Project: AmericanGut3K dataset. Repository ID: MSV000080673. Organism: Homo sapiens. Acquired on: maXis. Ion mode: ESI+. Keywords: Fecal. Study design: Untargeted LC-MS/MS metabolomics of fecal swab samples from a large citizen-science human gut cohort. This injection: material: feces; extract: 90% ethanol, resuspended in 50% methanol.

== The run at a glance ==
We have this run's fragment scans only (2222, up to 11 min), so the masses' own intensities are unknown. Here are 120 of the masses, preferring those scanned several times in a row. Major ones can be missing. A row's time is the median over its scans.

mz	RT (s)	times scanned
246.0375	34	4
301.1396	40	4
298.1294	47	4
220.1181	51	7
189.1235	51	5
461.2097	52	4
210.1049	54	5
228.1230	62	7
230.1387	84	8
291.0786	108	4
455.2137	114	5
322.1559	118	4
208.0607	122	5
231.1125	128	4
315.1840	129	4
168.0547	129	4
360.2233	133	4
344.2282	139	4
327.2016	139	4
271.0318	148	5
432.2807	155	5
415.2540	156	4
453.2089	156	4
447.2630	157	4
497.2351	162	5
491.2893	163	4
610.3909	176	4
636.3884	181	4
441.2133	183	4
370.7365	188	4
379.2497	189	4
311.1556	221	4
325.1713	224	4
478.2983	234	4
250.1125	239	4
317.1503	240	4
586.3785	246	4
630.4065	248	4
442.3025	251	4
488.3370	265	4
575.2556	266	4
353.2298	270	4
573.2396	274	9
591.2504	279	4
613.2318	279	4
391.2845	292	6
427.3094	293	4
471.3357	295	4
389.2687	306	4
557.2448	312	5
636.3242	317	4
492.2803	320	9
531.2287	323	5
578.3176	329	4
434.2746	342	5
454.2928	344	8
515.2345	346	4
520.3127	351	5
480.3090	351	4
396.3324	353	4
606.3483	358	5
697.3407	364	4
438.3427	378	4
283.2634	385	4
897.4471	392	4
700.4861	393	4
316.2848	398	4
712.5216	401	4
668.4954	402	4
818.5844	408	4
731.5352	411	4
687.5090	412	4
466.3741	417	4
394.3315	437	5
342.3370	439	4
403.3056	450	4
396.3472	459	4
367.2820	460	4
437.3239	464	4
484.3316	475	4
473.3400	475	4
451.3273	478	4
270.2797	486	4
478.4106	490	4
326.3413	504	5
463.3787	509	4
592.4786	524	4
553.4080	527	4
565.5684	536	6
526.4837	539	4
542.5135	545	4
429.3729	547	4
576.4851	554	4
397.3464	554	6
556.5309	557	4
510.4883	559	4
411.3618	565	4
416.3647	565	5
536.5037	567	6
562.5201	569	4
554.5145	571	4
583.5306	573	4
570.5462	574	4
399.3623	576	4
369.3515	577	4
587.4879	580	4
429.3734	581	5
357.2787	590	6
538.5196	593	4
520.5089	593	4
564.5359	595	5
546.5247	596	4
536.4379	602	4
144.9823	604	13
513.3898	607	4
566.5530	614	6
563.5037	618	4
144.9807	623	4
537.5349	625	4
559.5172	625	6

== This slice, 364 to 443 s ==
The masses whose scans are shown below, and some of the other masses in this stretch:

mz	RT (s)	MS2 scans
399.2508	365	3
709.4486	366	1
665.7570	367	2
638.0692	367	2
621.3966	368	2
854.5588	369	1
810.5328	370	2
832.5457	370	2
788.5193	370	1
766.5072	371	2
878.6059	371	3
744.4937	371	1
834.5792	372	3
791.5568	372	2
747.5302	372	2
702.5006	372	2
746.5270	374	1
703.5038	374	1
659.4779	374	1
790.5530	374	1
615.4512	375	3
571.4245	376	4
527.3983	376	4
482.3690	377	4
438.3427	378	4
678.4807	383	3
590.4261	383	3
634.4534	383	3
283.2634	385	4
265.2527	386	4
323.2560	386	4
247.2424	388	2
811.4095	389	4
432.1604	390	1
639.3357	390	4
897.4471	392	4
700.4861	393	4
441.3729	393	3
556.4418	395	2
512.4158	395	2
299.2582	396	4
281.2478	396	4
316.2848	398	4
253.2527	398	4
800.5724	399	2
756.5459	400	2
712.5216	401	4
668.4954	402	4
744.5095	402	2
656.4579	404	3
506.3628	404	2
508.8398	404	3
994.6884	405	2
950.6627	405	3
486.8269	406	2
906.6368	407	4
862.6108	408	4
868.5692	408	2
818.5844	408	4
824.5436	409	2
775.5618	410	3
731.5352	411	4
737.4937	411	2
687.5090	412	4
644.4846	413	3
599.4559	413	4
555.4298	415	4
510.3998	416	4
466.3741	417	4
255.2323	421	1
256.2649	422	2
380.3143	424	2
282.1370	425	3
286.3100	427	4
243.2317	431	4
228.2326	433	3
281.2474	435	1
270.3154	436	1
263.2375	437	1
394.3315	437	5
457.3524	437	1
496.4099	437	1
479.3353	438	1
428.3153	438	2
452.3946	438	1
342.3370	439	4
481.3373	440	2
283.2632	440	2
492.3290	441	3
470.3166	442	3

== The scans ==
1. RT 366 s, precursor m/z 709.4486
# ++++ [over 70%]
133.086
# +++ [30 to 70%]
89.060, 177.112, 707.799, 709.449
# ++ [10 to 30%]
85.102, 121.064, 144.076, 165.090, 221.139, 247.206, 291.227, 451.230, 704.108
Small ions: 144.076 C5H10N3O2+, 89.060 C4H9O2+. Commonly read as 89.060 (polyethylene glycol unit), though other structures fit.

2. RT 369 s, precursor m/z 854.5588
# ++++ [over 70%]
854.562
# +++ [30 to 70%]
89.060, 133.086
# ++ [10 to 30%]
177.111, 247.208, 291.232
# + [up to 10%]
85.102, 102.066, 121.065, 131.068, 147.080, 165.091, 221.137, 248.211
Small ions: 121.065 C8H9O+, 102.066 C3H8N3O+, 89.060 C4H9O2+, 85.102 C6H13+. Commonly read as 89.060 (polyethylene glycol unit), though other structures fit.

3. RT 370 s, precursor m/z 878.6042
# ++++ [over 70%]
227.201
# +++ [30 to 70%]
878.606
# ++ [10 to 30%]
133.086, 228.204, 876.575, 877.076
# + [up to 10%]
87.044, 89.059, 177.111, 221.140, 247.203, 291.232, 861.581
Likely CCCCCCCCCCCC(=O)OCCOCCOCCOCCOCCOCCOCCOCCOCCOCCOCCOCCOCCOCCOCCO or a close isomer (C42H84O17, [M+NH4]+). Confidence 0.75. Likely class: Fatty Acyls.
Assigned peaks: 878.606: C42H88NO17+ precursor | 227.201: C14H27O2+ | 177.111: C8H17O4+ | 89.059: C4H9O2+

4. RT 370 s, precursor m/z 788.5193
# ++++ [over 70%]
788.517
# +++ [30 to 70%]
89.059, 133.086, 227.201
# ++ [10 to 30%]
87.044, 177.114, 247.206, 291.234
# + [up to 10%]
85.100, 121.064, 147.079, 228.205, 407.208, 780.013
Small ions: 121.064 C8H9O+, 89.059 C4H9O2+, 87.044 C4H7O2+. Commonly read as 89.059 (polyethylene glycol unit), though other structures fit.

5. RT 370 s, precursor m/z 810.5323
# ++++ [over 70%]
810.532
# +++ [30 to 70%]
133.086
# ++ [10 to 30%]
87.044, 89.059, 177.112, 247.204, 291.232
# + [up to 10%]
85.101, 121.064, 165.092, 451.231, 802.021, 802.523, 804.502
Small ions: 89.059 C4H9O2+, 87.044 C4H7O2+, 85.101 C6H13+. Commonly read as 89.059 (polyethylene glycol unit), though other structures fit.

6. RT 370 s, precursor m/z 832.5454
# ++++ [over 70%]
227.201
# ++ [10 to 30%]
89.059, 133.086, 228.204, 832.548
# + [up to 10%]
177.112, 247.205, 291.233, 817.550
Small ions: 89.059 C4H9O2+.

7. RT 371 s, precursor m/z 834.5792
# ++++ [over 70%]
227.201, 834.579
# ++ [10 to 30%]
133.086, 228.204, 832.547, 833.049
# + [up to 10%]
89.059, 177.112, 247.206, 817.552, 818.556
Likely CCCCCCCCCCCC(=O)OCCOCCOCCOCCOCCOCCOCCOCCOCCOCCOCCOCCOCCOCCO or a close isomer (C40H80O16, [M+NH4]+). Confidence 0.76. Likely class: Fatty Acyls.
Assigned peaks: 834.579: C40H84NO16+ precursor | 817.552: C40H81O16+ loss of NH3 | 227.201: C14H27O2+ | 177.112: C8H17O4+ | 89.059: C4H9O2+

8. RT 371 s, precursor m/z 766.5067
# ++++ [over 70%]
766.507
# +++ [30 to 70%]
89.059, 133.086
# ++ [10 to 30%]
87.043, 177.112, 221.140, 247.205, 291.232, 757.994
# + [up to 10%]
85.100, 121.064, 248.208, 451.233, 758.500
Small ions: 121.064 C8H9O+, 89.059 C4H9O2+. Commonly read as 89.059 (polyethylene glycol unit), though other structures fit.

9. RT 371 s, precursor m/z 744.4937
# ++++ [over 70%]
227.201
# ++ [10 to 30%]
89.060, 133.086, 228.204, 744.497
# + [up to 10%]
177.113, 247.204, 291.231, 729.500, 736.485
Small ions: 89.060 C4H9O2+.

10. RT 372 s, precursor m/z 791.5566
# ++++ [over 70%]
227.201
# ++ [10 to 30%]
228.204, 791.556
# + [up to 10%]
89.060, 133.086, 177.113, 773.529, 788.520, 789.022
[M+NH4]+ of C38H76O15; a weak lead is CCCCCCCCCCCC(=O)OCCOCCOCCOCCOCCOCCOCCOCCOCCOCCOCCOCCOCCO or something close to it. The selected precursor is its M+1 isotope peak. Confidence 0.63.

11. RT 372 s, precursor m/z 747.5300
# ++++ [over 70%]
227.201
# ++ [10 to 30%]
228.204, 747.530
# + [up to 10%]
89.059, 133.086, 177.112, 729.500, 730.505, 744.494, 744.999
[M+NH4]+ of C36H72O14; a weak lead is CCCCCCCCCCCC(=O)OCCOCCOCCOCCOCCOCCOCCOCCOCCOCCOCCOCCO or something close to it. Confidence 0.64. Likely class: Fatty Acyls. The selected precursor is its M+1 isotope peak.

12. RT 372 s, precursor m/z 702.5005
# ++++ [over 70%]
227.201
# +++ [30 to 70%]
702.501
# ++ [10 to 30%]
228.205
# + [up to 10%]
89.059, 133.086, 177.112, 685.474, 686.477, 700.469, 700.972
Likely CCCCCCCCCCCC(=O)OCCOCCOCCOCCOCCOCCOCCOCCOCCOCCOCCO or a close isomer (C34H68O13, [M+NH4]+). Confidence 0.75. Likely class: Fatty Acyls.
Assigned peaks: 702.501: C34H72NO13+ precursor | 685.474: C34H69O13+ loss of NH3 | 227.201: C14H27O2+ | 89.059: C4H9O2+

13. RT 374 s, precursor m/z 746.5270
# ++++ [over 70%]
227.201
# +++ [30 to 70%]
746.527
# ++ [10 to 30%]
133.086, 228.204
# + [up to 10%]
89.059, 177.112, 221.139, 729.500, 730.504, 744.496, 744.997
Likely CCCCCCCCCCCC(=O)OCCOCCOCCOCCOCCOCCOCCOCCOCCOCCOCCOCCO or a close isomer (C36H72O14, [M+NH4]+). Confidence 0.72.
Assigned peaks: 746.527: C36H76NO14+ precursor | 729.500: C36H73O14+ loss of NH3 | 227.201: C14H27O2+ | 177.112: C8H17O4+ | 89.059: C4H9O2+

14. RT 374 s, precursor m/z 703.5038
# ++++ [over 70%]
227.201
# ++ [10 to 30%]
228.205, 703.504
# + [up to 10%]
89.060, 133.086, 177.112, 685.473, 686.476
Ion C34H72NO13+, likely [M+NH4]+ of C34H68O13; structure open. The selected precursor is its M+1 isotope peak. Confidence 0.76.

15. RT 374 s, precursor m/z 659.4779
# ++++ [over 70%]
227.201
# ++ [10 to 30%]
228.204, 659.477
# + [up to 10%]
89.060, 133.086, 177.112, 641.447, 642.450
Small ions: 89.060 C4H9O2+. Formula candidates: C34H67N4O6S+, score 0.38.

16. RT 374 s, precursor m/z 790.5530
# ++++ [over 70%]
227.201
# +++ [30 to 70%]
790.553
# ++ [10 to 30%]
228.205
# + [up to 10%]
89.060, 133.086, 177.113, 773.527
Likely CCCCCCCCCCCC(=O)OCCOCCOCCOCCOCCOCCOCCOCCOCCOCCOCCOCCOCCO or a close isomer (C38H76O15, [M+NH4]+). Confidence 0.74. Likely class: Fatty Acyls.
Assigned peaks: 790.553: C38H80NO15+ precursor | 227.201: C14H27O2+ | 89.060: C4H9O2+

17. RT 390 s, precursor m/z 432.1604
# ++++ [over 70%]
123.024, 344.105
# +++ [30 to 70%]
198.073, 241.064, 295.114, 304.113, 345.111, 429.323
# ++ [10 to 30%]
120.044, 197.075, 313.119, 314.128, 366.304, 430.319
Best ion formula, uncertain: C26H23FNO4+.

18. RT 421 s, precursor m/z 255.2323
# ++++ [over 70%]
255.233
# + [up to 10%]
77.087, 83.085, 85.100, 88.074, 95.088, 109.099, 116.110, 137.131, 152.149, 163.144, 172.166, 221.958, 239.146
Best ion formula, uncertain: C16H31O2+. This scan alone may not settle the call.

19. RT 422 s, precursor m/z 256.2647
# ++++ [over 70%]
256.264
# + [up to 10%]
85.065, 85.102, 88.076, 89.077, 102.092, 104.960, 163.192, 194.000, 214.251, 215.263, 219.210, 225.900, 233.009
Small ions: 88.076 C4H10NO+, 85.065 C5H9O+.

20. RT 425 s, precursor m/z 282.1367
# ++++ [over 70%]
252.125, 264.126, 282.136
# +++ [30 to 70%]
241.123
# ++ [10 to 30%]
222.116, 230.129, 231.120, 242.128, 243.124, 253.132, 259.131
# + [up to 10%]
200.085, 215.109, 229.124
Losses from the precursor: H2O to 264.126, CH2O to 252.125, C2H4O2 to 222.116.

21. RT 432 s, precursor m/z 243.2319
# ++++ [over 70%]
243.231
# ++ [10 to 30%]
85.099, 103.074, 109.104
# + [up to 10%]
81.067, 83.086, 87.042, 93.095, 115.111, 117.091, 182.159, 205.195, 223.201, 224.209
Ion C15H31O2+, likely [M+H]+ of C15H30O2; structure open.

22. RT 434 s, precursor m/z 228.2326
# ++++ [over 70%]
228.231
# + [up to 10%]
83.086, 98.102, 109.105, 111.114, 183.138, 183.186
The ion is C14H30NO+. This scan alone may not settle the call.

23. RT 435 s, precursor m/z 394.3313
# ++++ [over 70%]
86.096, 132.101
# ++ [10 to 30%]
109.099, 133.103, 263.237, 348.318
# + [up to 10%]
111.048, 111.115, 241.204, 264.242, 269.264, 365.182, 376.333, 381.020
Probably FA 18:2 amide of leucine, C24H43NO3, as [M+H]+. Confidence 0.75.
Assigned peaks: 263.237: C18H31O+ | 132.101: C6H14NO2+ | 86.096: C5H12N+

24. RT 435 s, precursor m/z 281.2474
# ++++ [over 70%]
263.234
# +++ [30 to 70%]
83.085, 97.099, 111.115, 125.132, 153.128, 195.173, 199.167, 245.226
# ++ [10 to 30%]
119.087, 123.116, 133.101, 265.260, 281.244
The ion is C18H33O2+. Much of the strong signal is not assigned to this ion.

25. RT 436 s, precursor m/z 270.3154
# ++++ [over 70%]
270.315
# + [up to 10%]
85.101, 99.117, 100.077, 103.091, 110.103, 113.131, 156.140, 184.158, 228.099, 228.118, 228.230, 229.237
The ion is C18H40N+.

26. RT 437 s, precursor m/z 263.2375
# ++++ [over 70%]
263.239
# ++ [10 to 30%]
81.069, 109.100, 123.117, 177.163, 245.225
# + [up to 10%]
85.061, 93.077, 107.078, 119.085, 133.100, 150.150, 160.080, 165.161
Small ions: 123.117 C9H15+, 119.085 C9H11+.

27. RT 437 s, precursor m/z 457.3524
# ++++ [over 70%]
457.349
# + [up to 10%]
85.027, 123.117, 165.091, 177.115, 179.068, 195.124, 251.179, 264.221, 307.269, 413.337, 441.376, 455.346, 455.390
Small ions: 165.091 C10H13O2+, 123.117 C9H15+.

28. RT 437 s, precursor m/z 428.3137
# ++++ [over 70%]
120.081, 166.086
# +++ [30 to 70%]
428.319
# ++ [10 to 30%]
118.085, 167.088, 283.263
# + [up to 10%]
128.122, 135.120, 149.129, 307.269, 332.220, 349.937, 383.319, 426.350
Small ions: 120.081 C8H10N+. Commonly read as 120.081 (phenylalanine immonium), though other structures fit. Formula candidates: C20H47NO6P+, score 0.17.

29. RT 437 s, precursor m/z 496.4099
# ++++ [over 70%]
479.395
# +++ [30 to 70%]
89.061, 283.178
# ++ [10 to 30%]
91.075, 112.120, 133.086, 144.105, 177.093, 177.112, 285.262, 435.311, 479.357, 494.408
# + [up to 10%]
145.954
Small ions: 91.075 C4H11O2+.

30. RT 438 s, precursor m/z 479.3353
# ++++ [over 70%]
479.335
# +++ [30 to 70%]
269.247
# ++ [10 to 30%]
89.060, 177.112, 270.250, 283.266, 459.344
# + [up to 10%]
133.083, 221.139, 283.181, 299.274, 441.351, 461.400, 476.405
Best ion formula, uncertain: C28H47O6+. This scan alone may not settle the call.

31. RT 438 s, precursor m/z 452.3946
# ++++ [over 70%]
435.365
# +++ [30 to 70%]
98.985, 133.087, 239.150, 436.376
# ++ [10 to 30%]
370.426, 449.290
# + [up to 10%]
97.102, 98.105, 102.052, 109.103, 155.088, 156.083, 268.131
The ion is C24H54NO6+. This scan alone may not settle the call.

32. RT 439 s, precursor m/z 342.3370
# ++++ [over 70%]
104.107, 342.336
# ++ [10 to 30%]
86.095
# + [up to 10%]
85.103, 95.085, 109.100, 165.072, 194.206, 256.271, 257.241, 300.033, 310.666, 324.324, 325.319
Ion C21H44NO2+, likely [M+H]+ of C21H43NO2; structure open. Confidence 0.83. Likely class: Fatty Acyls.
Assigned peaks: 342.336: C21H44NO2+ precursor | 109.100: C8H13+ | 104.107: C5H14NO+

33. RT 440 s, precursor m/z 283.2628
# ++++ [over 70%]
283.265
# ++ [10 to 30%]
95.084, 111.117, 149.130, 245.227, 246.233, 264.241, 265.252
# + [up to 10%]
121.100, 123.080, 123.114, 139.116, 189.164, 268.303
The ion is C18H35O2+.

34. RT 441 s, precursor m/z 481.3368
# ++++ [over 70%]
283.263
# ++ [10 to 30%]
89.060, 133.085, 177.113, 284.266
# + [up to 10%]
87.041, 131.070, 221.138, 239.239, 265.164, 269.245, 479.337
Small ions: 89.060 C4H9O2+. Commonly read as 89.060 (polyethylene glycol unit), though other structures fit. Formula candidates: C24H49O9+, score 0.44.

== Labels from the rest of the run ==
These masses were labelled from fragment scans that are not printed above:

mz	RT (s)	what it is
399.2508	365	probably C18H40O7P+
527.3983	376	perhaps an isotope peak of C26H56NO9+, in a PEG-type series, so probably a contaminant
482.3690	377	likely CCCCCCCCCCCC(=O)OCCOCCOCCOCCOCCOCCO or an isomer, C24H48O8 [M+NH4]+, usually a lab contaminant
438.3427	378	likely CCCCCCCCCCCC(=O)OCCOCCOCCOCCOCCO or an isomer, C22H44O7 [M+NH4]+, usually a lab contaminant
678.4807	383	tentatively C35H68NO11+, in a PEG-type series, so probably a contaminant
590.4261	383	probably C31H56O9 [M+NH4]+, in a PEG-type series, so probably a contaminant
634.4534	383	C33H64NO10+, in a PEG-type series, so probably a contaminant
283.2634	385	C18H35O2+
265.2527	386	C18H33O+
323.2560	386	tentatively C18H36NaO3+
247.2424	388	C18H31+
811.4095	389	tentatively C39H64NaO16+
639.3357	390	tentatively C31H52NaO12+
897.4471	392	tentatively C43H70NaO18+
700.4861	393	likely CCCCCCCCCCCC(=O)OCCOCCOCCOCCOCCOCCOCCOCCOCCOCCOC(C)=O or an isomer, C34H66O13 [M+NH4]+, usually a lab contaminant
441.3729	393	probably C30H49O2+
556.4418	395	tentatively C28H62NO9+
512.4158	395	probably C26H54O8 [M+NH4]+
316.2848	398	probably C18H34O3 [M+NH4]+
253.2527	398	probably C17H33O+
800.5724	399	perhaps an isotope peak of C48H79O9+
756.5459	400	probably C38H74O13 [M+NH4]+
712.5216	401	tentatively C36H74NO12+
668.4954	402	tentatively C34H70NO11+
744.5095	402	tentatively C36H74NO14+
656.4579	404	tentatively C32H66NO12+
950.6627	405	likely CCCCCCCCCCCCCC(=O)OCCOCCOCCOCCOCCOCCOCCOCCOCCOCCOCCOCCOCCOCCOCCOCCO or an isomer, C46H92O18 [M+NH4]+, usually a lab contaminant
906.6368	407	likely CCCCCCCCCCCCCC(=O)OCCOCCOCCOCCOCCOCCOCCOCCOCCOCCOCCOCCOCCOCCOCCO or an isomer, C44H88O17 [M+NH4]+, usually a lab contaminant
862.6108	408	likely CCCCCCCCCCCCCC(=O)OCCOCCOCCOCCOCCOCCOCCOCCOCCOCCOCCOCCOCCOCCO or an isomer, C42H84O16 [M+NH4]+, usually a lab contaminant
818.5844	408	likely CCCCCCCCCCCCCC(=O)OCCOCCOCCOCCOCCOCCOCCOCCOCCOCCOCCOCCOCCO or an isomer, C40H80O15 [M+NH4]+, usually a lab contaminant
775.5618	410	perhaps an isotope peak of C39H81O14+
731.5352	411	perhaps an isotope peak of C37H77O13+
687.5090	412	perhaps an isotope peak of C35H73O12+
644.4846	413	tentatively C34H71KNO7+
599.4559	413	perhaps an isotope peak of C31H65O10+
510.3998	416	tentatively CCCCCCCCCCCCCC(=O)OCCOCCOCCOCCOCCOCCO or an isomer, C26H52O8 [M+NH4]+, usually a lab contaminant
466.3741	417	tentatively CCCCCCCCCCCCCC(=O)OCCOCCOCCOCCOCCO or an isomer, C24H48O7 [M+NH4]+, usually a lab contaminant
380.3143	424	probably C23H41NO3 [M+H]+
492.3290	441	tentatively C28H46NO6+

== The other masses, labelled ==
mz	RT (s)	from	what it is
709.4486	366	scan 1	unknown
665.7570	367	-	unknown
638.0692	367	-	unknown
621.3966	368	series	probably a PEG-type polymer or detergent, in a series 44.026 Da apart in neutral mass
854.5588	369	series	probably a PEG-type polymer or detergent, in a series 44.026 Da apart in neutral mass
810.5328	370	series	probably a PEG-type polymer or detergent, in a series 44.026 Da apart in neutral mass
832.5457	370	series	probably a PEG-type polymer or detergent, in a series 44.026 Da apart in neutral mass
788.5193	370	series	probably a PEG-type polymer or detergent, in a series 44.026 Da apart in neutral mass
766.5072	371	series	probably a PEG-type polymer or detergent, in a series 44.026 Da apart in neutral mass
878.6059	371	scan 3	likely CCCCCCCCCCCC(=O)OCCOCCOCCOCCOCCOCCOCCOCCOCCOCCOCCOCCOCCOCCOCCO or an isomer, C42H84O17 [M+NH4]+, usually a lab contaminant
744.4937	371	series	probably a PEG-type polymer or detergent, in a series 44.026 Da apart in neutral mass
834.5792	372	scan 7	likely CCCCCCCCCCCC(=O)OCCOCCOCCOCCOCCOCCOCCOCCOCCOCCOCCOCCOCCOCCO or an isomer, C40H80O16 [M+NH4]+, usually a lab contaminant
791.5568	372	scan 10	perhaps an isotope peak of C38H80NO15+, in a PEG-type series, so probably a contaminant
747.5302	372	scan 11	perhaps an isotope peak of C36H76NO14+, in a PEG-type series, so probably a contaminant
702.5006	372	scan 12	likely CCCCCCCCCCCC(=O)OCCOCCOCCOCCOCCOCCOCCOCCOCCOCCOCCO or an isomer, C34H68O13 [M+NH4]+, usually a lab contaminant
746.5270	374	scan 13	likely CCCCCCCCCCCC(=O)OCCOCCOCCOCCOCCOCCOCCOCCOCCOCCOCCOCCO or an isomer, C36H72O14 [M+NH4]+, usually a lab contaminant
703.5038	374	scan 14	perhaps an isotope peak of C34H72NO13+, in a PEG-type series, so probably a contaminant
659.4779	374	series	probably a PEG-type polymer or detergent, in a series 44.026 Da apart in neutral mass
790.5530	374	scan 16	likely CCCCCCCCCCCC(=O)OCCOCCOCCOCCOCCOCCOCCOCCOCCOCCOCCOCCOCCO or an isomer, C38H76O15 [M+NH4]+, usually a lab contaminant
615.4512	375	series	probably a PEG-type polymer or detergent, in a series 44.026 Da apart in neutral mass
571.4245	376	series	probably a PEG-type polymer or detergent, in a series 44.026 Da apart in neutral mass
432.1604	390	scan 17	tentatively C26H23FNO4+
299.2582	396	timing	probably [M+H]+ of the molecule that gives 316.2848 (C18H34O3)
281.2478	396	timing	probably [M+H-H2O]+ of the molecule that gives 316.2848 (C18H34O3)
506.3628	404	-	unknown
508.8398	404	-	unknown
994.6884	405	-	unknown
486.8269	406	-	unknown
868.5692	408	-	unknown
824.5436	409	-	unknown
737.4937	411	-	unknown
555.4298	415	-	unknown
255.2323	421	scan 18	tentatively C16H31O2+
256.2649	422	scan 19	unknown
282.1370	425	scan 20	unknown
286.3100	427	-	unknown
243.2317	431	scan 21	probably C15H30O2 [M+H]+
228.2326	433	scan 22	probably C14H30NO+
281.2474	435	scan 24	probably C18H33O2+ (the spectrum may be mixed)
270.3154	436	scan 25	probably C18H40N+
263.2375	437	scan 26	unknown
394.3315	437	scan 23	likely FA 18:2 amide of leucine, C24H43NO3 [M+H]+
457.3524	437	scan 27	unknown
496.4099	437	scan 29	unknown
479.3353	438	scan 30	tentatively C28H47O6+
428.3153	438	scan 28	unknown
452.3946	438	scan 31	probably C24H54NO6+
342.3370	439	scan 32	probably C21H43NO2 [M+H]+
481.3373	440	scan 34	unknown
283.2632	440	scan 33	probably C18H35O2+
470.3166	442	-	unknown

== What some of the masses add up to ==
- At 398 s, 3 masses probably come from one molecule, C18H34O3: 316.2848 [M+NH4]+, 299.2582 [M+H]+ and 281.2478 [M+H-H2O]+.